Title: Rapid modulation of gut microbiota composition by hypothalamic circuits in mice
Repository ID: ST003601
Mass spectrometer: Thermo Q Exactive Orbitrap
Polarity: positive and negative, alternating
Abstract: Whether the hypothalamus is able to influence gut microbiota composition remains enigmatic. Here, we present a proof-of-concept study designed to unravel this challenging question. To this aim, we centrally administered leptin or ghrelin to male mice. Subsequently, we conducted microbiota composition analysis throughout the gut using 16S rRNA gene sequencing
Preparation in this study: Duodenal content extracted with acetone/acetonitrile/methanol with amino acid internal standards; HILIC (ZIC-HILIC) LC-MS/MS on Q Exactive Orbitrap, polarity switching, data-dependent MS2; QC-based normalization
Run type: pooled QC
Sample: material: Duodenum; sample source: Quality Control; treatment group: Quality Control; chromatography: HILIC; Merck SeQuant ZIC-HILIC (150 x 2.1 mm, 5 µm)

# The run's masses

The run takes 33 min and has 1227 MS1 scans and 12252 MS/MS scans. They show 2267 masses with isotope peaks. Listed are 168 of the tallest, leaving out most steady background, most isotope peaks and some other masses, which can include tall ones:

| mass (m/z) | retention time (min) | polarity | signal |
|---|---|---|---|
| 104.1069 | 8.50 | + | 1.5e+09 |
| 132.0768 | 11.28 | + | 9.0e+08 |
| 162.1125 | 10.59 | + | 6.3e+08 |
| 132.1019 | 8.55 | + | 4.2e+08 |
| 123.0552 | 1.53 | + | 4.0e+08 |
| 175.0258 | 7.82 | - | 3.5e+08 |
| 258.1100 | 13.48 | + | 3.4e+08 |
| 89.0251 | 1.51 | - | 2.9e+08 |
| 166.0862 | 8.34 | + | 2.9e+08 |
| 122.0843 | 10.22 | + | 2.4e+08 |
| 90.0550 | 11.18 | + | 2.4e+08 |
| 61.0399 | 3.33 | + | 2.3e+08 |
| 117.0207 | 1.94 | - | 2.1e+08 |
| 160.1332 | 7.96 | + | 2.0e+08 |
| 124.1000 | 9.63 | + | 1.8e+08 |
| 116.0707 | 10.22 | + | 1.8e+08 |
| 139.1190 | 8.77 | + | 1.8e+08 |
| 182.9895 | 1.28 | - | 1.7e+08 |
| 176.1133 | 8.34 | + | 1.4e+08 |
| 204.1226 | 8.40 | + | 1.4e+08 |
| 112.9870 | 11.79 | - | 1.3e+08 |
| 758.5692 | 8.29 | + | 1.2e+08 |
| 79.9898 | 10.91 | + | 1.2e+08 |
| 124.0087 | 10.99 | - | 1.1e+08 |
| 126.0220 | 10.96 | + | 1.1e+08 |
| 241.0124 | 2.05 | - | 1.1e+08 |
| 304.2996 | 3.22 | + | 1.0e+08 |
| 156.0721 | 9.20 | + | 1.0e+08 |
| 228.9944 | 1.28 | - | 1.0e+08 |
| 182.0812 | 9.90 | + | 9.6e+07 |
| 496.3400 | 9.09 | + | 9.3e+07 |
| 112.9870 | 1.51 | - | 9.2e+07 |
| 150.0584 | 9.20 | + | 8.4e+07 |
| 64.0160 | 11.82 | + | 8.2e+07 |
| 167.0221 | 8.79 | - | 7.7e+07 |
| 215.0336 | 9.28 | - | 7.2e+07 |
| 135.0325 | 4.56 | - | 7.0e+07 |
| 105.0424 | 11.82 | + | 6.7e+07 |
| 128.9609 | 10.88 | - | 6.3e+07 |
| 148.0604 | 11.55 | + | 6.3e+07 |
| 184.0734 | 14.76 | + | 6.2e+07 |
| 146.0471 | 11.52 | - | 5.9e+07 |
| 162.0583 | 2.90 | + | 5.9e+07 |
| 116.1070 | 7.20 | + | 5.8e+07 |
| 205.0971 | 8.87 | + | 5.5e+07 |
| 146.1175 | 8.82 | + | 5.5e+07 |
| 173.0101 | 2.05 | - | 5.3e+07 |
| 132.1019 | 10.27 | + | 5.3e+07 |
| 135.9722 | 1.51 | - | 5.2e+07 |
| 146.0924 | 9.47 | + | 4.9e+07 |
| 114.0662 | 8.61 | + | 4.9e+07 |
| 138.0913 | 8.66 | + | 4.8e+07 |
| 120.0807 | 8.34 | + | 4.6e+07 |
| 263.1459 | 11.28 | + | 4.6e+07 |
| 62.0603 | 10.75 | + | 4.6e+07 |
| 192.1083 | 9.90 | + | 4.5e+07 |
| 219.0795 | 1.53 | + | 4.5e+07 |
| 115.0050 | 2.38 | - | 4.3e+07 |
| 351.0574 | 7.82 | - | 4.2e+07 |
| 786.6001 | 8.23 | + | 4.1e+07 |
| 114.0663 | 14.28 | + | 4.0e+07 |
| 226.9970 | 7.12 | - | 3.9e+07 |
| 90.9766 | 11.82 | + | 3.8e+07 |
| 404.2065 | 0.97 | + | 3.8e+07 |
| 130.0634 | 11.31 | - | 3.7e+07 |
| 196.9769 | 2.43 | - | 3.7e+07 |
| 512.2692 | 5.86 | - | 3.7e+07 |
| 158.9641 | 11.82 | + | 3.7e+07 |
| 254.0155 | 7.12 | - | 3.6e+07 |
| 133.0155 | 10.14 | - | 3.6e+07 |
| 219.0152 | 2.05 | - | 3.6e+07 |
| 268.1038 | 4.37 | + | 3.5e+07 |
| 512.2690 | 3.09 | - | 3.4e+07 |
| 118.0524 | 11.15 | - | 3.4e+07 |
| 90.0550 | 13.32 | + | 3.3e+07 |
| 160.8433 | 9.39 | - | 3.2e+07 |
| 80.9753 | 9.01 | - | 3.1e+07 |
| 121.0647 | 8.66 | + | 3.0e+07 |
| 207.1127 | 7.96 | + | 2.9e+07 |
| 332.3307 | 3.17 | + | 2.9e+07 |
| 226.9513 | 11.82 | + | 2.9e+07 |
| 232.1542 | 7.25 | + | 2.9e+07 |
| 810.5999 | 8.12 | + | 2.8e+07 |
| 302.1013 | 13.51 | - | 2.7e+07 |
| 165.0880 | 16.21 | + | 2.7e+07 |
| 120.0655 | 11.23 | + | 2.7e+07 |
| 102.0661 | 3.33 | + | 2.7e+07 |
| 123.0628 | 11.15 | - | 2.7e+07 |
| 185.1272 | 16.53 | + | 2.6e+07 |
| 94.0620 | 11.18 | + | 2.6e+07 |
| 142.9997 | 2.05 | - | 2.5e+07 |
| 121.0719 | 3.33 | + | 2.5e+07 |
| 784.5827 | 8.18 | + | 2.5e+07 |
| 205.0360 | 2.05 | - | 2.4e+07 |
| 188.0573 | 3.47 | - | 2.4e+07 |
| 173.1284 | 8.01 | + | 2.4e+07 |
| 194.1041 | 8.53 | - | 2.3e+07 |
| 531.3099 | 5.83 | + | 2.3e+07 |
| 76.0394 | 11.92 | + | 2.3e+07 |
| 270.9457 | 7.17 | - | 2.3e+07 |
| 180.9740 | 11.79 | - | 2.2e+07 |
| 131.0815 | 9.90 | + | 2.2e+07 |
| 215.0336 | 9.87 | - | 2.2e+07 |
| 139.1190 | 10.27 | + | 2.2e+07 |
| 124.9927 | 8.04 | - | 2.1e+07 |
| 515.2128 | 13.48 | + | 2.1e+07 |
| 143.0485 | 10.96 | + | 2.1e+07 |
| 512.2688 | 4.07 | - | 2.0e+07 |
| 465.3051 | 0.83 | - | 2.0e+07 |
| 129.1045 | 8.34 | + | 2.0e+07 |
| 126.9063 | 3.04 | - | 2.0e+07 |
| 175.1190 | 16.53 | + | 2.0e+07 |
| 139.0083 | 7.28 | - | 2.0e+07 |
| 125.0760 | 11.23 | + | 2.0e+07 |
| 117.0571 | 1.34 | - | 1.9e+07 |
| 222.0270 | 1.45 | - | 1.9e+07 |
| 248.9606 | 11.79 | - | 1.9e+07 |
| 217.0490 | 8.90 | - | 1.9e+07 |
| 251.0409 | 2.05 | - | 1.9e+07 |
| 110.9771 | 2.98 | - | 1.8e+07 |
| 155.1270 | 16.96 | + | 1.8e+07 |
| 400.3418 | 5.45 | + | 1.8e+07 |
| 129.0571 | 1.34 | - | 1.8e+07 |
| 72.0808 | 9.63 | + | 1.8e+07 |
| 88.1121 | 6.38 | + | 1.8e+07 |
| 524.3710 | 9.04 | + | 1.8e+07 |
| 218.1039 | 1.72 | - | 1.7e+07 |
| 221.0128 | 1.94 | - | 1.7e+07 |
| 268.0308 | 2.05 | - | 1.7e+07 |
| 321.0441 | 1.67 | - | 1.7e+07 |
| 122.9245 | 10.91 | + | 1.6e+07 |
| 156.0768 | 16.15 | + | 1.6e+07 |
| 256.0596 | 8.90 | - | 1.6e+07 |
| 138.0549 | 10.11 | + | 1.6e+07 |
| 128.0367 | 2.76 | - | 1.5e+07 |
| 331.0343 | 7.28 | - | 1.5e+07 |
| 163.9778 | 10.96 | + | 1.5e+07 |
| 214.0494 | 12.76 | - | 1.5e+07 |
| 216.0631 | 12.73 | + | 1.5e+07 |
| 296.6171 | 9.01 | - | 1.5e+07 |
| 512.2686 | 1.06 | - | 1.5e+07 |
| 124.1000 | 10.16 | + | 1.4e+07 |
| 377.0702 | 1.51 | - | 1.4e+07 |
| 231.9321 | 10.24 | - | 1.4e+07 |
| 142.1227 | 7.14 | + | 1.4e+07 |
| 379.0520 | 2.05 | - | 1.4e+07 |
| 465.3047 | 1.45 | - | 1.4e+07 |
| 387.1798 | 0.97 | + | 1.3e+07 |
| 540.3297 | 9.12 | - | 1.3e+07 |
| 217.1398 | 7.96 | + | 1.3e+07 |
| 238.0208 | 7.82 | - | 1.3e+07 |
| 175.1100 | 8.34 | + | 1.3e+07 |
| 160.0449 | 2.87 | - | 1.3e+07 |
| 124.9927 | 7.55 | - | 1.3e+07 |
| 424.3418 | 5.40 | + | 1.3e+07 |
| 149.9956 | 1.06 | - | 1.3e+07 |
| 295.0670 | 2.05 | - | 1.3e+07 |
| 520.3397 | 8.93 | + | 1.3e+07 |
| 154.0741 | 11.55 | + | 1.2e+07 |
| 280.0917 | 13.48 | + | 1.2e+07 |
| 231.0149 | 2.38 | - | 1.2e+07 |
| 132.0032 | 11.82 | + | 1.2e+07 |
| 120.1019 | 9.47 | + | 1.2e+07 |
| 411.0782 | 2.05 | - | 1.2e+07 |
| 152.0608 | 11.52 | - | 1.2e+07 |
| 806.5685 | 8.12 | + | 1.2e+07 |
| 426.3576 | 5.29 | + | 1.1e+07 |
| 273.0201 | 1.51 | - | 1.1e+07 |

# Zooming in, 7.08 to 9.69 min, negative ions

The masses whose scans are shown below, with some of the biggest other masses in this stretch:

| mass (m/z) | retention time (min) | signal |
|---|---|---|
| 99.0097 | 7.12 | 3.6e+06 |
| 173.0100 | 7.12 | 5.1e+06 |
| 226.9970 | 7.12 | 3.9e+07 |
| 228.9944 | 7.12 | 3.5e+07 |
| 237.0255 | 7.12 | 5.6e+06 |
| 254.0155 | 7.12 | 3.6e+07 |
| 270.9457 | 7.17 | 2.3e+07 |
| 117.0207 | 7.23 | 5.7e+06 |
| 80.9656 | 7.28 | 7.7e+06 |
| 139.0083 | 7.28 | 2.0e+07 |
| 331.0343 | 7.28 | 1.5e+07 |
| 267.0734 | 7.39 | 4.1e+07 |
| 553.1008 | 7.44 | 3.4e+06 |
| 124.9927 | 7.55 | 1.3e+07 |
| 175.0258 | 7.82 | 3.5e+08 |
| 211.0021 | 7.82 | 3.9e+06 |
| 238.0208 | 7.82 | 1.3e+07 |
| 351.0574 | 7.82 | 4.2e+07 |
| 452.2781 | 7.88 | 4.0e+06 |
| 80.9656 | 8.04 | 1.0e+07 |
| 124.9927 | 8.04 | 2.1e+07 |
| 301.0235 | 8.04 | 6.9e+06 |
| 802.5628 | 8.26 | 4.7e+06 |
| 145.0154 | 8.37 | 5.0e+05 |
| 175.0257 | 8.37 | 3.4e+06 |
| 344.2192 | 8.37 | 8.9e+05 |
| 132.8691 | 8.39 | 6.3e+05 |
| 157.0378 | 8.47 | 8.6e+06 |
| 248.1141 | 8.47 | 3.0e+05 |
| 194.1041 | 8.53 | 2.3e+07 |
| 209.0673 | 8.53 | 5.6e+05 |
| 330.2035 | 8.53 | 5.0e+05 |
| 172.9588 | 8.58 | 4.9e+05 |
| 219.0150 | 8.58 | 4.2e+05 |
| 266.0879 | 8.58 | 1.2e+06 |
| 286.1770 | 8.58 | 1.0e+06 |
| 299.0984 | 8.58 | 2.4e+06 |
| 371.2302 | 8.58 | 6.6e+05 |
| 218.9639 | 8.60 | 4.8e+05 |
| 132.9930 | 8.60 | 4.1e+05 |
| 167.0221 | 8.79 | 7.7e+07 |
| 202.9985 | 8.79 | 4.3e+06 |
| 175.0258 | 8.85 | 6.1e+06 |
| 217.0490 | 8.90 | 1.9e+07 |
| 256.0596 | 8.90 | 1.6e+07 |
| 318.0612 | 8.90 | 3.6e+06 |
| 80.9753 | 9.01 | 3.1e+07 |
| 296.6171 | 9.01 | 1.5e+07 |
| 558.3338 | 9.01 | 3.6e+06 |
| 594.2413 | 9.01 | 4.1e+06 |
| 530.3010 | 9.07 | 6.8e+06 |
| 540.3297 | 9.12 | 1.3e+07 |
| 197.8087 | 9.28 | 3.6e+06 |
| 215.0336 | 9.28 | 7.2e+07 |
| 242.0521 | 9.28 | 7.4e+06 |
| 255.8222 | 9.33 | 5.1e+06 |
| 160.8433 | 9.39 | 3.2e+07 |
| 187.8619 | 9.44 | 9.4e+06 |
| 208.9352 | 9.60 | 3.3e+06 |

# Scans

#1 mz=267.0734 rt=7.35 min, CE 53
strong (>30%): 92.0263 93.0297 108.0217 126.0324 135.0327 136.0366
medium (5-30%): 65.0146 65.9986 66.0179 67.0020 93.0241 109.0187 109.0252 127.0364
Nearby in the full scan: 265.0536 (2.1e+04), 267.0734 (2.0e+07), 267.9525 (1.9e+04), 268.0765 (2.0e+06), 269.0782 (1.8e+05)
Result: Formula C10H12N4O5, ion [M-H]-. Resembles Inosine (O1C(CO)C(O)C(O)C1n1cnc2c(=O)nc[nH]c21) but not peak for peak; possibly an isomer. Compound class: Purine nucleosides.
Peak formulas, by exact mass: m/z 65.0146 C3HN2-; m/z 65.9986 C3NO-; m/z 92.0263 C4H2N3-; m/z 108.0217 C6H4O2-•; m/z 126.0324 C6H6O3-•; m/z 135.0327 C7H5NO2-•

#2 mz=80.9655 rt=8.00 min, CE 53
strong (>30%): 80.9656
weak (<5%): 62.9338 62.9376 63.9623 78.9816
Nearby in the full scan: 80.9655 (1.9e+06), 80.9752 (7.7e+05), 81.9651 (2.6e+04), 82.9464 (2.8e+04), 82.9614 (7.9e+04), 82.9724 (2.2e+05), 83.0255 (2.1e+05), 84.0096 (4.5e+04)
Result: Reads as inorganic or metal-containing ion.

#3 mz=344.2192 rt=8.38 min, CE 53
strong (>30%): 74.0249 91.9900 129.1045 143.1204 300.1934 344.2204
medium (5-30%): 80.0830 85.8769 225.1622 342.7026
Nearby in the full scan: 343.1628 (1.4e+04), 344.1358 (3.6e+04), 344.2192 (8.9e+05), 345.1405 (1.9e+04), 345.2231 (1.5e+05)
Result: Best ion formula, uncertain: C16H30N3O5-. The call may need more than this one scan.
Peak formulas, by exact mass: m/z 74.0249 C2H4NO2-; m/z 129.1045 C6H13N2O-; m/z 300.1934 C14H26N3O4- loss of C2H4O; m/z 344.2204 C16H30N3O5- precursor

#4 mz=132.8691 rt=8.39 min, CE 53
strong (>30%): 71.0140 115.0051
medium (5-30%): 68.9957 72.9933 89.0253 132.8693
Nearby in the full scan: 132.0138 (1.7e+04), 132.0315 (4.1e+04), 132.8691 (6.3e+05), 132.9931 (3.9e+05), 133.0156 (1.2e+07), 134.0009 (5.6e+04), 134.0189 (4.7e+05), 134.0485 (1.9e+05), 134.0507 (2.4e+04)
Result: Not annotated. The spectrum may be mixed.

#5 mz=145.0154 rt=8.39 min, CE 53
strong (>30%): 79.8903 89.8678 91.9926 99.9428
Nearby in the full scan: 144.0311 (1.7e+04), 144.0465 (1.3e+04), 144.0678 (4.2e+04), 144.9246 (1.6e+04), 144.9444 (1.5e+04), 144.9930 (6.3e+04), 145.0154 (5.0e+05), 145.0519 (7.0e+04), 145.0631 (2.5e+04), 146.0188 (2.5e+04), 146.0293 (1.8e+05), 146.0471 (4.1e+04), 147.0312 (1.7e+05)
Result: Reads as inorganic or metal-containing ion.

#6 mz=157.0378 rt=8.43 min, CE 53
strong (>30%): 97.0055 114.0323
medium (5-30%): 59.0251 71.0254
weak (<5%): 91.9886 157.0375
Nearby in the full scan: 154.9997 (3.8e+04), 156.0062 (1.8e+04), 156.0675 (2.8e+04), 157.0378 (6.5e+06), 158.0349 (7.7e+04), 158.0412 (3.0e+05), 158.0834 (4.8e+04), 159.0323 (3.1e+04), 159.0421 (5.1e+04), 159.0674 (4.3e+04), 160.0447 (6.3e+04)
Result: Precursor loses HNCO to 114.0323.

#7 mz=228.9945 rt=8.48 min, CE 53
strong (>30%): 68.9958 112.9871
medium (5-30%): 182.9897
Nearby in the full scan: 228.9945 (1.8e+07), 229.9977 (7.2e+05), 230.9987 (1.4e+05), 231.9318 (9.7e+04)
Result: Best ion formula, uncertain: C4H3F6O4-.
Peak formulas, by exact mass: m/z 68.9958 CF3-; m/z 182.9897 C3HF6O2- loss of CH2O2

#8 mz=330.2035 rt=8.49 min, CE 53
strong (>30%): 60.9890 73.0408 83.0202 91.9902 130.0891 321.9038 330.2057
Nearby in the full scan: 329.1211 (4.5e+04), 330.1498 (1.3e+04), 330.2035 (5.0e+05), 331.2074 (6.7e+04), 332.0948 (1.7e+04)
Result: Best ion formula, uncertain: C15H28N3O5-.

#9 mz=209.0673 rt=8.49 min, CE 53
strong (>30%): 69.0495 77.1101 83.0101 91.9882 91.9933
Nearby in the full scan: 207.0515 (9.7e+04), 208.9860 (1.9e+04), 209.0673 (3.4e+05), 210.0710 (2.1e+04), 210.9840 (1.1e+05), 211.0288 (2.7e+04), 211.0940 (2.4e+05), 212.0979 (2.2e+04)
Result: Best ion formula, uncertain: C7H13O7-. A better scan would help confirm this. Much of the strong signal is not assigned to this ion.

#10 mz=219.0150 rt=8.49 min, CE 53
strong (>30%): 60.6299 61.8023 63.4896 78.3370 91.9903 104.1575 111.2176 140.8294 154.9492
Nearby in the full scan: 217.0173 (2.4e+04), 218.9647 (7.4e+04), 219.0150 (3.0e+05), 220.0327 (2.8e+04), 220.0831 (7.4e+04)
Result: Best ion formula, uncertain: C7H7O8-. This ion alone may not settle the call. Much of the strong signal is not assigned to this ion.

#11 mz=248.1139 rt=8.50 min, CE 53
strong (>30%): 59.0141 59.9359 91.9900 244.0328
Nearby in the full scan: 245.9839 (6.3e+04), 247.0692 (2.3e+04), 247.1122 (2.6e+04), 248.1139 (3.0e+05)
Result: Best ion formula, uncertain: C10H18NO6-.
Peak formulas, by exact mass: m/z 59.0141 C2H3O2-

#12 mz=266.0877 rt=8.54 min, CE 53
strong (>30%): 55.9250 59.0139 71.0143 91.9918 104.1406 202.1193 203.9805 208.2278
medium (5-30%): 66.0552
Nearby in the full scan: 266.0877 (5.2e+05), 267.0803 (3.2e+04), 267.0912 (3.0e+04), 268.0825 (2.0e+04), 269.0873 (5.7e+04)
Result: Ion formula C9H16NO8-; adduct and structure open. A better scan would help confirm this.

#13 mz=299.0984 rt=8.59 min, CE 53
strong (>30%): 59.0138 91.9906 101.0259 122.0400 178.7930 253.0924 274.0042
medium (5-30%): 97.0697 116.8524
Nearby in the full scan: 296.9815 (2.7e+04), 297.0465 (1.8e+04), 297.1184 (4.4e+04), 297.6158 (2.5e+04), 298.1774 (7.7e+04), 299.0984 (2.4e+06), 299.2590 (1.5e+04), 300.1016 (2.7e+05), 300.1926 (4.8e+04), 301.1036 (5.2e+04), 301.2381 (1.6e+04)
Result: Ion formula C10H19O10-; adduct and structure open.
Peak formulas, by exact mass: m/z 59.0138 C2H3O2-; m/z 253.0924 C9H17O8- loss of CH2O2

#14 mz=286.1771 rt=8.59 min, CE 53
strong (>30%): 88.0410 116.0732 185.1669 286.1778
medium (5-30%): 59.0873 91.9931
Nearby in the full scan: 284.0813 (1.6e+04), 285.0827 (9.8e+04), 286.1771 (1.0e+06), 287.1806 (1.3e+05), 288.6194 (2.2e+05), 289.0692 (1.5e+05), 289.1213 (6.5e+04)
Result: Best ion formula, uncertain: C13H24N3O4-.
Peak formulas, by exact mass: m/z 59.0873 C4H11-; m/z 88.0410 C3H6NO2-; m/z 185.1669 C10H21N2O-; m/z 286.1778 C13H24N3O4- precursor
Chance of each structure for C13H25N3O4 [M-H]-: Gly-Ile-Val, CCC(C)C(NC(=O)CN)C(=O)NC(C(=O)O)C(C)C: 0.27; Gly-Leu-Val, CC(C)CC(NC(=O)CN)C(=O)NC(C(=O)O)C(C)C: 0.05; CC(C)C(NC(=O)NCCCN1CCOCC1)C(=O)O: 0.05; none of these: 0.63

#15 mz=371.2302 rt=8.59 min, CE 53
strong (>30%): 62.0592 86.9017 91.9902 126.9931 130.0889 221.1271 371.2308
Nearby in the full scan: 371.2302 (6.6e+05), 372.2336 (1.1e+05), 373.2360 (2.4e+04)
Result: Best ion formula, uncertain: C17H31N4O5-. A better scan would help confirm this.

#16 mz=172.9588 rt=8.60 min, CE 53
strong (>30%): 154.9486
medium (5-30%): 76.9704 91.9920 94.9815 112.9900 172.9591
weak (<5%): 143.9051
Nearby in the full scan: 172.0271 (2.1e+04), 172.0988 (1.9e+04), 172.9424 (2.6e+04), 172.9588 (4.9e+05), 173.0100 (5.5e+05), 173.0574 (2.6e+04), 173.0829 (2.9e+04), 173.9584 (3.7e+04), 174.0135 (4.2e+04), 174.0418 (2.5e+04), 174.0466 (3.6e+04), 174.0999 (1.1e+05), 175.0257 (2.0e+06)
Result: Best ion formula, uncertain: C2H5O5S2-. This ion alone may not settle the call. The spectrum may be mixed.
Peak formulas, by exact mass: m/z 76.9704 CHO2S- loss of CH4O3S; m/z 94.9815 CH3O3S- loss of CH2O2S; m/z 154.9486 C2H3O4S2- loss of H2O; m/z 172.9591 C2H5O5S2- precursor

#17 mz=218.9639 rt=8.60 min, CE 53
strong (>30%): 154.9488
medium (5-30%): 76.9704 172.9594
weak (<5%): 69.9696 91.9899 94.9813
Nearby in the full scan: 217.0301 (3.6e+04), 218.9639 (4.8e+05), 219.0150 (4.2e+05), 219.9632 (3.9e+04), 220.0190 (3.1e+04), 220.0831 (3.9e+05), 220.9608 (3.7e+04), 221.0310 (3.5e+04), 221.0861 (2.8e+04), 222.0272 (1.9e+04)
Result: Best ion formula, uncertain: C3H7O7S2-.
Peak formulas, by exact mass: m/z 76.9704 CHO2S-; m/z 94.9813 CH3O3S-; m/z 154.9488 C2H3O4S2- loss of CH2O2 + H2O; m/z 172.9594 C2H5O5S2- loss of CH2O2

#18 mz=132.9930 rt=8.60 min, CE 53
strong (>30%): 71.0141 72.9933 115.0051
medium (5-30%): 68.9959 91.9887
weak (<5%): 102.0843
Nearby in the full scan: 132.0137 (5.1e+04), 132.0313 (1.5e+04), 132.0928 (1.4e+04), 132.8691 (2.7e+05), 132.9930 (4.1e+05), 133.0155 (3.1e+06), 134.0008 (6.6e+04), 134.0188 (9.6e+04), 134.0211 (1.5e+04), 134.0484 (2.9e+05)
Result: Unassigned. The spectrum may be mixed.

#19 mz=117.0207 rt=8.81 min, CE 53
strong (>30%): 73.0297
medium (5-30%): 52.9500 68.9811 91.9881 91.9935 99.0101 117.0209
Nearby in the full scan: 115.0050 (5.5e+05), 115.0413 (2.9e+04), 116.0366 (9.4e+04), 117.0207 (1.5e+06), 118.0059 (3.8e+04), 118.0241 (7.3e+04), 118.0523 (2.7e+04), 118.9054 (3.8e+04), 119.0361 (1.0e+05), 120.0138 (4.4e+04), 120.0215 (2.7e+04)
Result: Best ion formula, uncertain: C5HN4-. This ion alone may not settle the call.

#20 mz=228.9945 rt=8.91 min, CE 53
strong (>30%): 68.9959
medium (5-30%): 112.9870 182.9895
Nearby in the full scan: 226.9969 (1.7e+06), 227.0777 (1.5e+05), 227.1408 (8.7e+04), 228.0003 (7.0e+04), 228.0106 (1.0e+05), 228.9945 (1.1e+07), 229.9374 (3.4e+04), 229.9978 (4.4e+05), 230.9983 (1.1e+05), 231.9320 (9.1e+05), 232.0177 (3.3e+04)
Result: Best ion formula, uncertain: C4H3F6O4-.
Peak formulas, by exact mass: m/z 68.9959 CF3-; m/z 182.9895 C3HF6O2- loss of CH2O2

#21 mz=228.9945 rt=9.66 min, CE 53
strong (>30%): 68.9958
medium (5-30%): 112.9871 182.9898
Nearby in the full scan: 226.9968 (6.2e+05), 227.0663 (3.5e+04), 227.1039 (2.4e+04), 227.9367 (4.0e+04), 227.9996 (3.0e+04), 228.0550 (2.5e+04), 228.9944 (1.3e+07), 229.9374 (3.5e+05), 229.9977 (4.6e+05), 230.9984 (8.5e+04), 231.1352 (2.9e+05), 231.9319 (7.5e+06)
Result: Best ion formula, uncertain: C4H3F6O4-.
Peak formulas, by exact mass: m/z 68.9958 CF3-; m/z 182.9898 C3HF6O2- loss of CH2O2

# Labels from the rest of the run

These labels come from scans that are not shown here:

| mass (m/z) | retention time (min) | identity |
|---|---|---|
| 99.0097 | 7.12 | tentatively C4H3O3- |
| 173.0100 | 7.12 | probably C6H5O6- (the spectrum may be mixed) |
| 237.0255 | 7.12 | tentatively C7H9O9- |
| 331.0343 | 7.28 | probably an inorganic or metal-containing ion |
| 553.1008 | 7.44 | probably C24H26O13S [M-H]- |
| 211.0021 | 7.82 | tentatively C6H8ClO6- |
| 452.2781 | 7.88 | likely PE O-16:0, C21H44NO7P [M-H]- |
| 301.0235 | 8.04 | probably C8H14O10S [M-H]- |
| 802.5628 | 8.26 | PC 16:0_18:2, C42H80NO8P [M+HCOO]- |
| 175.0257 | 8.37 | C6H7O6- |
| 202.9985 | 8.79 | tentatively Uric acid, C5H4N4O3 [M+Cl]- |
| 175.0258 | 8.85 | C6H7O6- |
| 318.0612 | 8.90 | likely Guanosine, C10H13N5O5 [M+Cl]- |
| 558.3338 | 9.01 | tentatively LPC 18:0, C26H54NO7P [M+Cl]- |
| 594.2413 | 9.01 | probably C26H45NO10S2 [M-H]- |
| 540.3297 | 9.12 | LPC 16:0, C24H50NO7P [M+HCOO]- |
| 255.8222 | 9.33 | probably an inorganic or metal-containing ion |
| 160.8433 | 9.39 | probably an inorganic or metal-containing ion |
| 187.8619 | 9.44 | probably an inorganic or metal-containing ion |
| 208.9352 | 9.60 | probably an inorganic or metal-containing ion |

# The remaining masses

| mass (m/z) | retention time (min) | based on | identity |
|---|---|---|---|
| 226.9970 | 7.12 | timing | probably [M+Cl]- of the molecule that gives 237.0255 (tentatively C6H8O7) |
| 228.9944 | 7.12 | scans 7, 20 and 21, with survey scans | probably an isotope peak of 226.9970, and not the ion that its scan alone suggests |
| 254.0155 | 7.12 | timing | probably [M+NO3]- of the molecule that gives 237.0255 (tentatively C6H8O7) |
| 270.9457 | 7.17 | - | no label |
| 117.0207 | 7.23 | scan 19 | tentatively C5HN4- |
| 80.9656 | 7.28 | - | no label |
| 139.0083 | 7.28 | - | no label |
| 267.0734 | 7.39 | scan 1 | tentatively Inosine or an isomer, C10H12N4O5 [M-H]- |
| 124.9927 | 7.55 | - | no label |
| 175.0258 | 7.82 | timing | probably [M-H]- of the molecule that gives 211.0021 (tentatively C6H8O6) |
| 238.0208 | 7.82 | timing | probably [M+NO3]- of the molecule that gives 211.0021 (tentatively C6H8O6) |
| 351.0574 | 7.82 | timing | probably [2M-H]- of the molecule that gives 211.0021 (tentatively C6H8O6) |
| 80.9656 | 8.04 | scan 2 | probably an inorganic or metal-containing ion |
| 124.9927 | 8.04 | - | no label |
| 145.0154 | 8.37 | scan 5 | probably an inorganic or metal-containing ion |
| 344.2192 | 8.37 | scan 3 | tentatively C16H30N3O5- |
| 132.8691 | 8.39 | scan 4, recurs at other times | no label (perhaps background, or a peak's tail) |
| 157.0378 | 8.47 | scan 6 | no label |
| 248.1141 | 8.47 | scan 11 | tentatively C10H18NO6- |
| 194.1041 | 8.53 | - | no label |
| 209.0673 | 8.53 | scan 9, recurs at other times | tentatively C7H13O7- (the spectrum may be mixed) (perhaps background, or a peak's tail) |
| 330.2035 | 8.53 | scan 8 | tentatively C15H28N3O5- |
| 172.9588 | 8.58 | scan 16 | tentatively C2H5O5S2- (the spectrum may be mixed) |
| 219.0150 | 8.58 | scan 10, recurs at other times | tentatively C7H7O8- (the spectrum may be mixed) (perhaps background, or a peak's tail) |
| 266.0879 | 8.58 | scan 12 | probably C9H16NO8- |
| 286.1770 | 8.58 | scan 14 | tentatively C13H24N3O4- |
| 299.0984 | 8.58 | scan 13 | C10H19O10- |
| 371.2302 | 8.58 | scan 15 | tentatively C17H31N4O5- |
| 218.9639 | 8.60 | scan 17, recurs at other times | tentatively C3H7O7S2- (perhaps background, or a peak's tail) |
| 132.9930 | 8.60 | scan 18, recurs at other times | no label (perhaps background, or a peak's tail) |
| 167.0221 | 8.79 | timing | probably [M-H]- of the molecule that gives 202.9985 (tentatively Uric acid) |
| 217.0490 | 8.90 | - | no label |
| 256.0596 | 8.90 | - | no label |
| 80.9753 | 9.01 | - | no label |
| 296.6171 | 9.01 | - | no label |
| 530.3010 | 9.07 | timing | probably [M+Cl]- of the molecule that gives 540.3297 (LPC 16:0) |
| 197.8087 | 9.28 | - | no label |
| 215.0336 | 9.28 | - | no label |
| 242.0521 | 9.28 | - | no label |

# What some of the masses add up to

- At 7.12 min, 3 masses probably come from one molecule, C6H8O7: 237.0255 [M+HCOO]-, 226.9970 [M+Cl]- and 254.0155 [M+NO3]-.
- At 7.82 min, 4 masses probably come from one molecule, C6H8O6: 211.0021 [M+Cl]-, 175.0258 [M-H]-, 238.0208 [M+NO3]- and 351.0574 [2M-H]-.
- At 8.79 min, 2 masses probably come from one molecule, tentatively Uric acid (C5H4N4O3): 202.9985 [M+Cl]- and 167.0221 [M-H]-.
- At 9.12 min, 2 masses probably come from one molecule, LPC 16:0 (C24H50NO7P): 540.3297 [M+HCOO]- and 530.3010 [M+Cl]-.